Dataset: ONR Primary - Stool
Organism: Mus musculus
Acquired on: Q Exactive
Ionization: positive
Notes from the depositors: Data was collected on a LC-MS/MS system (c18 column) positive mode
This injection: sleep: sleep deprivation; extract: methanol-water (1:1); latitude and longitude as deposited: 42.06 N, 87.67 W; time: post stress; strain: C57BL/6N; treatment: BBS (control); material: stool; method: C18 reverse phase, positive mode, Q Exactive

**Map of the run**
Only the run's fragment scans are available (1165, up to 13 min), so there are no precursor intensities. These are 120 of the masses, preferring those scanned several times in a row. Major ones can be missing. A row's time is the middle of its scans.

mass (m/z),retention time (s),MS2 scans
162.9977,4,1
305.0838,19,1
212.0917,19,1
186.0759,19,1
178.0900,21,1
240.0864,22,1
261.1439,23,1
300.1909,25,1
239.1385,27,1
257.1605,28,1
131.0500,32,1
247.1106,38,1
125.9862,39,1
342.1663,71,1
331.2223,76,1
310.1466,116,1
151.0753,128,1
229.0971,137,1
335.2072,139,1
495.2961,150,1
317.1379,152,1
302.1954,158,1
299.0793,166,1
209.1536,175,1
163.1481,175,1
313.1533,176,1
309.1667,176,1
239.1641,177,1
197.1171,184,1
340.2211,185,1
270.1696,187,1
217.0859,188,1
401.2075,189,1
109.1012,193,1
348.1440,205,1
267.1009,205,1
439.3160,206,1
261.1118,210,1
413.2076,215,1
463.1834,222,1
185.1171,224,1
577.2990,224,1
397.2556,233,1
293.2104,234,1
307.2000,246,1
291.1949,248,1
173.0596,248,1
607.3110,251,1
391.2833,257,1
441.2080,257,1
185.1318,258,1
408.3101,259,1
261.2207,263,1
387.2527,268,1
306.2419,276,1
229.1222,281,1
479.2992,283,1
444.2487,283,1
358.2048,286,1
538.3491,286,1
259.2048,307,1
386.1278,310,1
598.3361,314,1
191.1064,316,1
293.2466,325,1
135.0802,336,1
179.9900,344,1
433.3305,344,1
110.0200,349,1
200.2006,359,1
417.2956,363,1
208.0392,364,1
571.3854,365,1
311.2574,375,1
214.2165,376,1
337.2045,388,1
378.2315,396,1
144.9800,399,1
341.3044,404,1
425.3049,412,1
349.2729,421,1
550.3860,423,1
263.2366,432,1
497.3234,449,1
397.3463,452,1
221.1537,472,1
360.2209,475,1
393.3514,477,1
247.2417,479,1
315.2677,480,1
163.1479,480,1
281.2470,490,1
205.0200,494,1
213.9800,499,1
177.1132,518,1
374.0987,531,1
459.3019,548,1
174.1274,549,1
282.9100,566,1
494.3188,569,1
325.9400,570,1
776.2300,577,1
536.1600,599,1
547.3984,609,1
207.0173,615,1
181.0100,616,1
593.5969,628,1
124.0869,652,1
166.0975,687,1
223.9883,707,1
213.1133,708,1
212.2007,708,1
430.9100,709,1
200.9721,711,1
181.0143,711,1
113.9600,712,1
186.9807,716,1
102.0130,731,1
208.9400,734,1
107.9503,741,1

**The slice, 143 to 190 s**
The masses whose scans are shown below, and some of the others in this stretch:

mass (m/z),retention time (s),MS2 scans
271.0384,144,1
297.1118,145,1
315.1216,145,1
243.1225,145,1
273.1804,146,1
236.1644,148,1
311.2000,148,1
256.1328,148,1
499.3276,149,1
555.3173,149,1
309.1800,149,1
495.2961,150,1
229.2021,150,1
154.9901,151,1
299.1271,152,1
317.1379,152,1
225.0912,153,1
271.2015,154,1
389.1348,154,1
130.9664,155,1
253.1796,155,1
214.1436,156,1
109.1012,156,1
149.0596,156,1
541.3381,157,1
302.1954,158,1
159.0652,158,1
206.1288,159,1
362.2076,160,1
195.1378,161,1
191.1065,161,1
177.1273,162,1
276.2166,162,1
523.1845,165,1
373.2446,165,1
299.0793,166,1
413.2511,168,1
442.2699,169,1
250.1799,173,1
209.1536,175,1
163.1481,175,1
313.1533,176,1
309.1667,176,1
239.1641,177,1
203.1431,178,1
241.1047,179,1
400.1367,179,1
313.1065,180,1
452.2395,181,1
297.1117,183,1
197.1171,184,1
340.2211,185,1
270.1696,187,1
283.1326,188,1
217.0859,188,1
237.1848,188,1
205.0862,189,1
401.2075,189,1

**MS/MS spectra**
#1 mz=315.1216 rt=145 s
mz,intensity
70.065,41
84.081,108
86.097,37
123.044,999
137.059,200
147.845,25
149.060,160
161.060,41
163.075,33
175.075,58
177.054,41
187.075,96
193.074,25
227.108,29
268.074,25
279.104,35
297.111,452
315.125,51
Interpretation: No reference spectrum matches. Tentative formulas, best first: C13H20ClN4O3+, score 0.16. Losses from the precursor: H2O to 297.111. Small ions: 123.044 C7H7O2+, 84.081 C5H10N+.

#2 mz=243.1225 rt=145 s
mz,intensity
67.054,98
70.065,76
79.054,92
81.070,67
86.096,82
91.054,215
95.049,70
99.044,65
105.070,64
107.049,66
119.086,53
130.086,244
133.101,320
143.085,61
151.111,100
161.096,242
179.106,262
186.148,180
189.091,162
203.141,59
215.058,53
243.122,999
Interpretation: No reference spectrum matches. Formula: undetermined. Losses from the precursor: 3 H2O to 189.091, CH2O2 + H2O to 179.106, C6H10O5 to 81.070. Small ions: 133.101 C10H13+, 119.086 C9H11+, 107.049 C7H7O+, 105.070 C8H9+, 99.044 C5H7O2+, 95.049 C6H7O+, 91.054 C7H7+, 86.096 C5H12N+, 81.070 C6H9+, 79.054 C6H7+, 70.065 C4H8N+, 67.054 C5H7+.

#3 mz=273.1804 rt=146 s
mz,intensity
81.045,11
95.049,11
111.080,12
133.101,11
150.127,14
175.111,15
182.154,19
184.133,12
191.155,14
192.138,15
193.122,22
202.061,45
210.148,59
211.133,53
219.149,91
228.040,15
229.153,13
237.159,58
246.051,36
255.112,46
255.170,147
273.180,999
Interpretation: Ion C13H25N2O4+, likely [M+H]+ of C13H24N2O4; structure open.
Peak formulas, by exact mass:
- 81.045 = C4H5N2+
- 95.049 = C6H7O+
- 111.080 = C7H11O+
- 133.101 = C10H13+
- 150.127 = C10H16N+
- 175.111 = C12H15O+
- 182.154 = C11H20NO+
- 184.133 = C10H18NO2+
- 191.155 = C12H19N2+
- 192.138 = C12H18NO+
- 193.122 = C12H17O2+
- 210.148 = C12H20NO2+
- 211.133 = C12H19O3+
- 219.149 = C13H19N2O+
- 237.159 = C13H21N2O2+
- 255.170 = C13H23N2O3+
- 273.180 = precursor

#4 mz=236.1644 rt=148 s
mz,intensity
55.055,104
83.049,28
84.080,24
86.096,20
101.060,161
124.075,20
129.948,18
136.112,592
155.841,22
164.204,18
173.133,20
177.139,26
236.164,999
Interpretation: Ion formula C14H22NO2+; adduct and structure open.
Peak formulas, by exact mass:
- 55.055 = C4H7+
- 83.049 = C5H7O+
- 101.060 = C5H9O2+
- 136.112 = C9H14N+
- 236.164 = precursor

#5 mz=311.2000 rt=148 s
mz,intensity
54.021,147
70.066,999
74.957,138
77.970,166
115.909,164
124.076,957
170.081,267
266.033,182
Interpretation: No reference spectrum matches. Formula: undetermined. Small ions: 70.066 C4H8N+.

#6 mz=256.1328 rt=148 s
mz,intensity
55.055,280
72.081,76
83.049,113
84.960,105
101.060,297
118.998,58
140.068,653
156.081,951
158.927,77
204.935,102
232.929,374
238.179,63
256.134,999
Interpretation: Ion C16H18NO2+, likely [M+H]+ of C16H17NO2; structure open. A better scan would help confirm this.
Peak formulas, by exact mass:
- 55.055 = C4H7+
- 72.081 = C4H10N+
- 83.049 = C5H7O+
- 101.060 = C5H9O2+
- 156.081 = C11H10N+
- 256.134 = precursor
Possible structures for C16H17NO2 [M+H]+ (probability):
- 1-benzyl-1,2,3,4-tetrahydroisoquinoline-6,7-diol, Oc1cc2c(cc1O)C(Cc1ccccc1)NCC2 41%
- SKF-38, Oc1cc2c(cc1O)C(c1ccccc1)CNCC2 21%
- 6-amino-5-phenyl-5,6,7,8-tetrahydronaphthalene-2,3-diol, NC1CCc2cc(O)c(O)cc2C1c1ccccc1 4%
- 7-amino-5-phenyl-5,6,7,8-tetrahydronaphthalene-2,3-diol, NC1Cc2cc(O)c(O)cc2C(c2ccccc2)C1 3%
- none of these 31%

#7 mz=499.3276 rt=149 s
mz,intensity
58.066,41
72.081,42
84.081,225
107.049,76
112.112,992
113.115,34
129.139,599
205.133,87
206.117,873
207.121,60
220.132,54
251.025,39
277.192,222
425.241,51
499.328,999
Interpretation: Tentatively O=C(CCc1ccccc1O)NCCCNCCCCNCCCNC(=O)CCc1ccccc1O or a related isomer (C28H42N4O4, [M+H]+). Likely class: Phenols.
Peak formulas, by exact mass:
- 58.066 = C3H8N+
- 72.081 = C4H10N+
- 84.081 = C5H10N+
- 107.049 = C7H7O+
- 112.112 = C7H14N+
- 129.139 = C7H17N2+
- 205.133 = C12H17N2O+
- 206.117 = C12H16NO2+
- 220.132 = C13H18NO2+
- 277.192 = C16H25N2O2+
- 499.328 = precursor
Possible structures for C28H42N4O4 [M+H]+ (probability):
- O=C(CCc1ccccc1O)NCCCNCCCCNCCCNC(=O)CCc1ccccc1O 17%
- NCCCNCCCCN(CCCNC(=O)CCc1ccc(O)cc1)C(=O)CCc1ccc(O)cc1 (in silico) 7%
- O=C(CCc1ccc(O)cc1)NCCCNCCCCNCCCNC(=O)CCc1ccc(O)cc1 4%
- none of these 72%

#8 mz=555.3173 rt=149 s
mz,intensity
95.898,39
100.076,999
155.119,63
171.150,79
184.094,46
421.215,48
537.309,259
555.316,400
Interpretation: Tentative composition C30H43N4O6+. A better scan would help confirm this.
Peak formulas, by exact mass:
- 100.076 = C5H10NO+
- 155.119 = C8H15N2O+
- 537.309 = C30H41N4O5+
- 555.316 = precursor

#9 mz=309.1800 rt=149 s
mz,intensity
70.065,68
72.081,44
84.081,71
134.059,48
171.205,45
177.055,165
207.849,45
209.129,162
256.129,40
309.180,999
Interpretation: Tentative composition C16H25N2O4+.
Peak formulas, by exact mass:
- 70.065 = C4H8N+
- 72.081 = C4H10N+
- 84.081 = C5H10N+
- 134.059 = C8H8NO+
- 177.055 = C10H9O3+
- 209.129 = C11H17N2O2+
- 309.180 = precursor

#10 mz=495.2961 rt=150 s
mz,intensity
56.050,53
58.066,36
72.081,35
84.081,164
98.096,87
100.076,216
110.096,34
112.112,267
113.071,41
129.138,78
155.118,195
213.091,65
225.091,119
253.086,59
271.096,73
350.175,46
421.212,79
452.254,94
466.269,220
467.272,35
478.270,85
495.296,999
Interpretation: Ion C28H39N4O4+, likely [M+H]+ of C28H38N4O4; structure open. Likely class: Macrolactams.
Peak formulas, by exact mass:
- 56.050 = C3H6N+
- 58.066 = C3H8N+
- 72.081 = C4H10N+
- 84.081 = C5H10N+
- 98.096 = C6H12N+
- 100.076 = C5H10NO+
- 110.096 = C7H12N+
- 112.112 = C7H14N+
- 113.071 = C5H9N2O+
- 129.138 = C7H17N2+
- 155.118 = C8H15N2O+
- 213.091 = C14H13O2+
- 225.091 = C15H13O2+
- 253.086 = C16H13O3+
- 271.096 = C16H15O4+
- 350.175 = C22H24NO3+
- 421.212 = C25H29N2O4+
- 452.254 = C26H34N3O4+
- 466.269 = C27H36N3O4+
- 478.270 = C28H36N3O4+
- 495.296 = precursor
Possible structures for C28H38N4O4 [M+H]+ (probability):
- O=C1CC2NCCCNCCCCN(CCCN1)C(=O)CCc1ccc(O)c(c1)Oc1ccc2cc1 (in silico) 18%
- none of these 82%

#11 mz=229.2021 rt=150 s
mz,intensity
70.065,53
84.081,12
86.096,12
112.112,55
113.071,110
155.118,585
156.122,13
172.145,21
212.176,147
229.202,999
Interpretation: Ion C11H25N4O+, likely [M+H]+ of C11H24N4O; structure open.
Peak formulas, by exact mass:
- 70.065 = C4H8N+
- 112.112 = C7H14N+
- 113.071 = C5H9N2O+
- 155.118 = C8H15N2O+
- 212.176 = C11H22N3O+
- 229.202 = precursor
Possible structures for C11H24N4O [M+H]+ (probability):
- NCCCNCCCCN1CCCNC1=O (in silico) 15%
- N-(3-aminopropyl)-N'-(3-isocyanatopropyl)butane-1,4-diamine, NCCCNCCCCNCCCN=C=O 3%
- none of these 82%

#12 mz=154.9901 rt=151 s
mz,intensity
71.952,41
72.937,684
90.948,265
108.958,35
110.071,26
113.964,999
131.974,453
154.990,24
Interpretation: Likely inorganic or metal-containing ion.

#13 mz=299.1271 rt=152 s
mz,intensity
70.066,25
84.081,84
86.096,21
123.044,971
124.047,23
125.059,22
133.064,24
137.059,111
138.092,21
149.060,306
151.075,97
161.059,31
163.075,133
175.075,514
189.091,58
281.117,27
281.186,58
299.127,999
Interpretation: Ion formula C18H19O4+; adduct and structure open.
Peak formulas, by exact mass:
- 123.044 = C7H7O2+
- 137.059 = C8H9O2+
- 149.060 = C9H9O2+
- 151.075 = C9H11O2+
- 163.075 = C10H11O2+
- 175.075 = C11H11O2+
- 189.091 = C12H13O2+
- 299.127 = precursor

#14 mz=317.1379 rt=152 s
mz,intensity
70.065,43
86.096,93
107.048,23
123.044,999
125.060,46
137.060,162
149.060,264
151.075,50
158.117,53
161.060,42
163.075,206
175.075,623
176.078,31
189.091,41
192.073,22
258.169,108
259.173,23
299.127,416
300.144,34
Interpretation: Ion formula C18H21O5+; adduct and structure open.
Peak formulas, by exact mass:
- 123.044 = C7H7O2+
- 125.060 = C7H9O2+
- 137.060 = C8H9O2+
- 149.060 = C9H9O2+
- 151.075 = C9H11O2+
- 161.060 = C10H9O2+
- 163.075 = C10H11O2+
- 175.075 = C11H11O2+
- 189.091 = C12H13O2+
- 299.127 = C18H19O4+

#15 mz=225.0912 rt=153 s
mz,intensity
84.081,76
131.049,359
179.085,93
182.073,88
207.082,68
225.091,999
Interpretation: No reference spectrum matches. Formula: undetermined. Losses from the precursor: H2O to 207.082, CH2O2 to 179.085. Small ions: 84.081 C5H10N+.

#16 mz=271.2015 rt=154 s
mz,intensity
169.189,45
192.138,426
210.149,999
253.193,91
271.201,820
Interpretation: Tentative composition C14H27N2O3+.
Peak formulas, by exact mass:
- 192.138 = C12H18NO+
- 210.149 = C12H20NO2+
- 271.201 = precursor

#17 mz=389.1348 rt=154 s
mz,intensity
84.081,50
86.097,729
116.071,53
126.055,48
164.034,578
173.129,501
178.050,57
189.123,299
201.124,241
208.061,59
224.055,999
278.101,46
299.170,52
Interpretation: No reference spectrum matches. Tentative formulas, best first: C14H26N2NaO7S+, score 0.38; C19H21N2O7+, score 0.23. Small ions: 116.071 C5H10NO2+, 86.097 C5H12N+, 84.081 C5H10N+.

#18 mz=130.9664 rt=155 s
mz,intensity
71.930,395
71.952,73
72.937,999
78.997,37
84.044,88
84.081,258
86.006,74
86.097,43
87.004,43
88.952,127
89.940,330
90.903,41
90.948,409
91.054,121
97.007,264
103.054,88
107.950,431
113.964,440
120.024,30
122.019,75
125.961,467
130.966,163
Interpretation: Likely inorganic or metal-containing ion.

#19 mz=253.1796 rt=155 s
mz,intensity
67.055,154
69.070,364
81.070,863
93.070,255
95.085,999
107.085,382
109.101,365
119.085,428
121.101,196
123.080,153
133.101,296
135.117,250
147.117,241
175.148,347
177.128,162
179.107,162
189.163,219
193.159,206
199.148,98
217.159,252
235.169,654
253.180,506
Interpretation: Ion C15H25O3+, likely [M+H]+ of C15H24O3; structure open.
Peak formulas, by exact mass:
- 67.055 = C5H7+
- 69.070 = C5H9+
- 81.070 = C6H9+
- 93.070 = C7H9+
- 95.085 = C7H11+
- 107.085 = C8H11+
- 109.101 = C8H13+
- 119.085 = C9H11+
- 121.101 = C9H13+
- 123.080 = C8H11O+
- 133.101 = C10H13+
- 135.117 = C10H15+
- 147.117 = C11H15+
- 175.148 = C13H19+
- 177.128 = C12H17O+
- 179.107 = C11H15O2+
- 189.163 = C14H21+
- 193.159 = C13H21O+
- 199.148 = C15H19+
- 217.159 = C15H21O+
- 235.169 = C15H23O2+
- 253.180 = precursor

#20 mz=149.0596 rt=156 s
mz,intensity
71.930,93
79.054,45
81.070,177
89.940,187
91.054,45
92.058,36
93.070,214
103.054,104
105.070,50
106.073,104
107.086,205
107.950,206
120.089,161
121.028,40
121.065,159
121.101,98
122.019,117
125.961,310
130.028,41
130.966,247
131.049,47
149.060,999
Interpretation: Tentative composition C9H9O2+.

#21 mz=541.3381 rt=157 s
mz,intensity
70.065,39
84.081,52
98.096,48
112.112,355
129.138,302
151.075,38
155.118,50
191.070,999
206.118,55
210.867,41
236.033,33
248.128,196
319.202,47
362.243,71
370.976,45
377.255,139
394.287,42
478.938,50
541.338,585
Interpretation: Ion C30H45N4O5+, likely [M+H]+ of C30H44N4O5; structure open.
Peak formulas, by exact mass:
- 84.081 = C5H10N+
- 98.096 = C6H12N+
- 112.112 = C7H14N+
- 129.138 = C7H17N2+
- 155.118 = C8H15N2O+
- 191.070 = C11H11O3+
- 206.118 = C12H16NO2+
- 248.128 = C14H18NO3+
- 319.202 = C18H27N2O3+
- 362.243 = C20H32N3O3+
- 377.255 = C20H33N4O3+
- 541.338 = precursor

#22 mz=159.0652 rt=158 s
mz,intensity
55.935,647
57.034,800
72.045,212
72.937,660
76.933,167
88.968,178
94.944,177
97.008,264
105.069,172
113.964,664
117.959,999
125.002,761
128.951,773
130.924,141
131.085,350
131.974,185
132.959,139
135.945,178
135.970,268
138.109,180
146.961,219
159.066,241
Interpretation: Tentative composition C7H11O4+. A better scan would help confirm this. Much of the strong signal is not assigned to this ion.

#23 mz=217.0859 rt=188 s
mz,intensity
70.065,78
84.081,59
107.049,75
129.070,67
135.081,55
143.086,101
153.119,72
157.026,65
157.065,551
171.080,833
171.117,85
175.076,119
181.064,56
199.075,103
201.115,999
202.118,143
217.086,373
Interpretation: Ion formula C13H13O3+; adduct and structure open.
Peak formulas, by exact mass:
- 107.049 = C7H7O+
- 129.070 = C10H9+
- 135.081 = C9H11O+
- 143.086 = C11H11+
- 157.065 = C11H9O+
- 171.080 = C12H11O+
- 175.076 = C11H11O2+
- 181.064 = C13H9O+
- 199.075 = C13H11O2+
- 217.086 = precursor

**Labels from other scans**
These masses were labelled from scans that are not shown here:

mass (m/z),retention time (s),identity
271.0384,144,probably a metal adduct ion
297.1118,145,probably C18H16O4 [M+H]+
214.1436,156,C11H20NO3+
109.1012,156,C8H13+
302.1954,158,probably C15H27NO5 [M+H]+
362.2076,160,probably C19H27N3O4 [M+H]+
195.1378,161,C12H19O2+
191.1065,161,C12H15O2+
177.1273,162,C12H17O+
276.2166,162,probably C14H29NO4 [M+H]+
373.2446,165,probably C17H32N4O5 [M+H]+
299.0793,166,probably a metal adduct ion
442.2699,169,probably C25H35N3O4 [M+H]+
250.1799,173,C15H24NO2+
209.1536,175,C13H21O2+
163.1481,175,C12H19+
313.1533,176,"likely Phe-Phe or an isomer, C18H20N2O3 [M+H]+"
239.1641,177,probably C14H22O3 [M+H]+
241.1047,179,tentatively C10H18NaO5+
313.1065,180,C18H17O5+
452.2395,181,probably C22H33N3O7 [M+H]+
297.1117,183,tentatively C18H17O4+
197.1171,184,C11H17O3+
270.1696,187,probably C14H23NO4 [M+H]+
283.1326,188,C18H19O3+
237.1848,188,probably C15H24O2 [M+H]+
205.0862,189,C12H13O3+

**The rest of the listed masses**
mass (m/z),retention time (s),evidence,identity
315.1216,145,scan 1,unassigned
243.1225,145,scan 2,unassigned
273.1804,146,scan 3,probably C13H24N2O4 [M+H]+
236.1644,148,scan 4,C14H22NO2+
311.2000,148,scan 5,unassigned
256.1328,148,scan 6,probably C16H17NO2 [M+H]+
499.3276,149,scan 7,"tentatively O=C(CCc1ccccc1O)NCCCNCCCCNCCCNC(=O)CCc1ccccc1O or an isomer, C28H42N4O4 [M+H]+"
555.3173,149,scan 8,tentatively C30H43N4O6+
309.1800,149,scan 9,tentatively C16H25N2O4+
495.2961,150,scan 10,probably C28H38N4O4 [M+H]+
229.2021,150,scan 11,probably C11H24N4O [M+H]+
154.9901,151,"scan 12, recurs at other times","probably an inorganic or metal-containing ion (perhaps background, or a peak's tail)"
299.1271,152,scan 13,C18H19O4+
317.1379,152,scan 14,C18H21O5+
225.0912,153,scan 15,unassigned
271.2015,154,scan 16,tentatively C14H27N2O3+
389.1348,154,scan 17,unassigned
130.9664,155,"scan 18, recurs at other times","probably an inorganic or metal-containing ion (perhaps background, or a peak's tail)"
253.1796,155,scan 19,probably C15H24O3 [M+H]+
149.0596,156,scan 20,tentatively C9H9O2+
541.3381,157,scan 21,probably C30H44N4O5 [M+H]+
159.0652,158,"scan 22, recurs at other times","tentatively C7H11O4+ (the spectrum may be mixed) (perhaps background, or a peak's tail)"
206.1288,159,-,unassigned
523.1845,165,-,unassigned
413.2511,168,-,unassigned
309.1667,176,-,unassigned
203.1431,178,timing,probably [M+H-2H2O]+ of the molecule that gives 239.1641 (C14H22O3)
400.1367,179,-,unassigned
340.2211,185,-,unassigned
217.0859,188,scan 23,C13H13O3+
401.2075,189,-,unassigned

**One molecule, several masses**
- At 177 s, 2 masses probably come from one molecule, C14H22O3: 239.1641 [M+H]+ and 203.1431 [M+H-2H2O]+.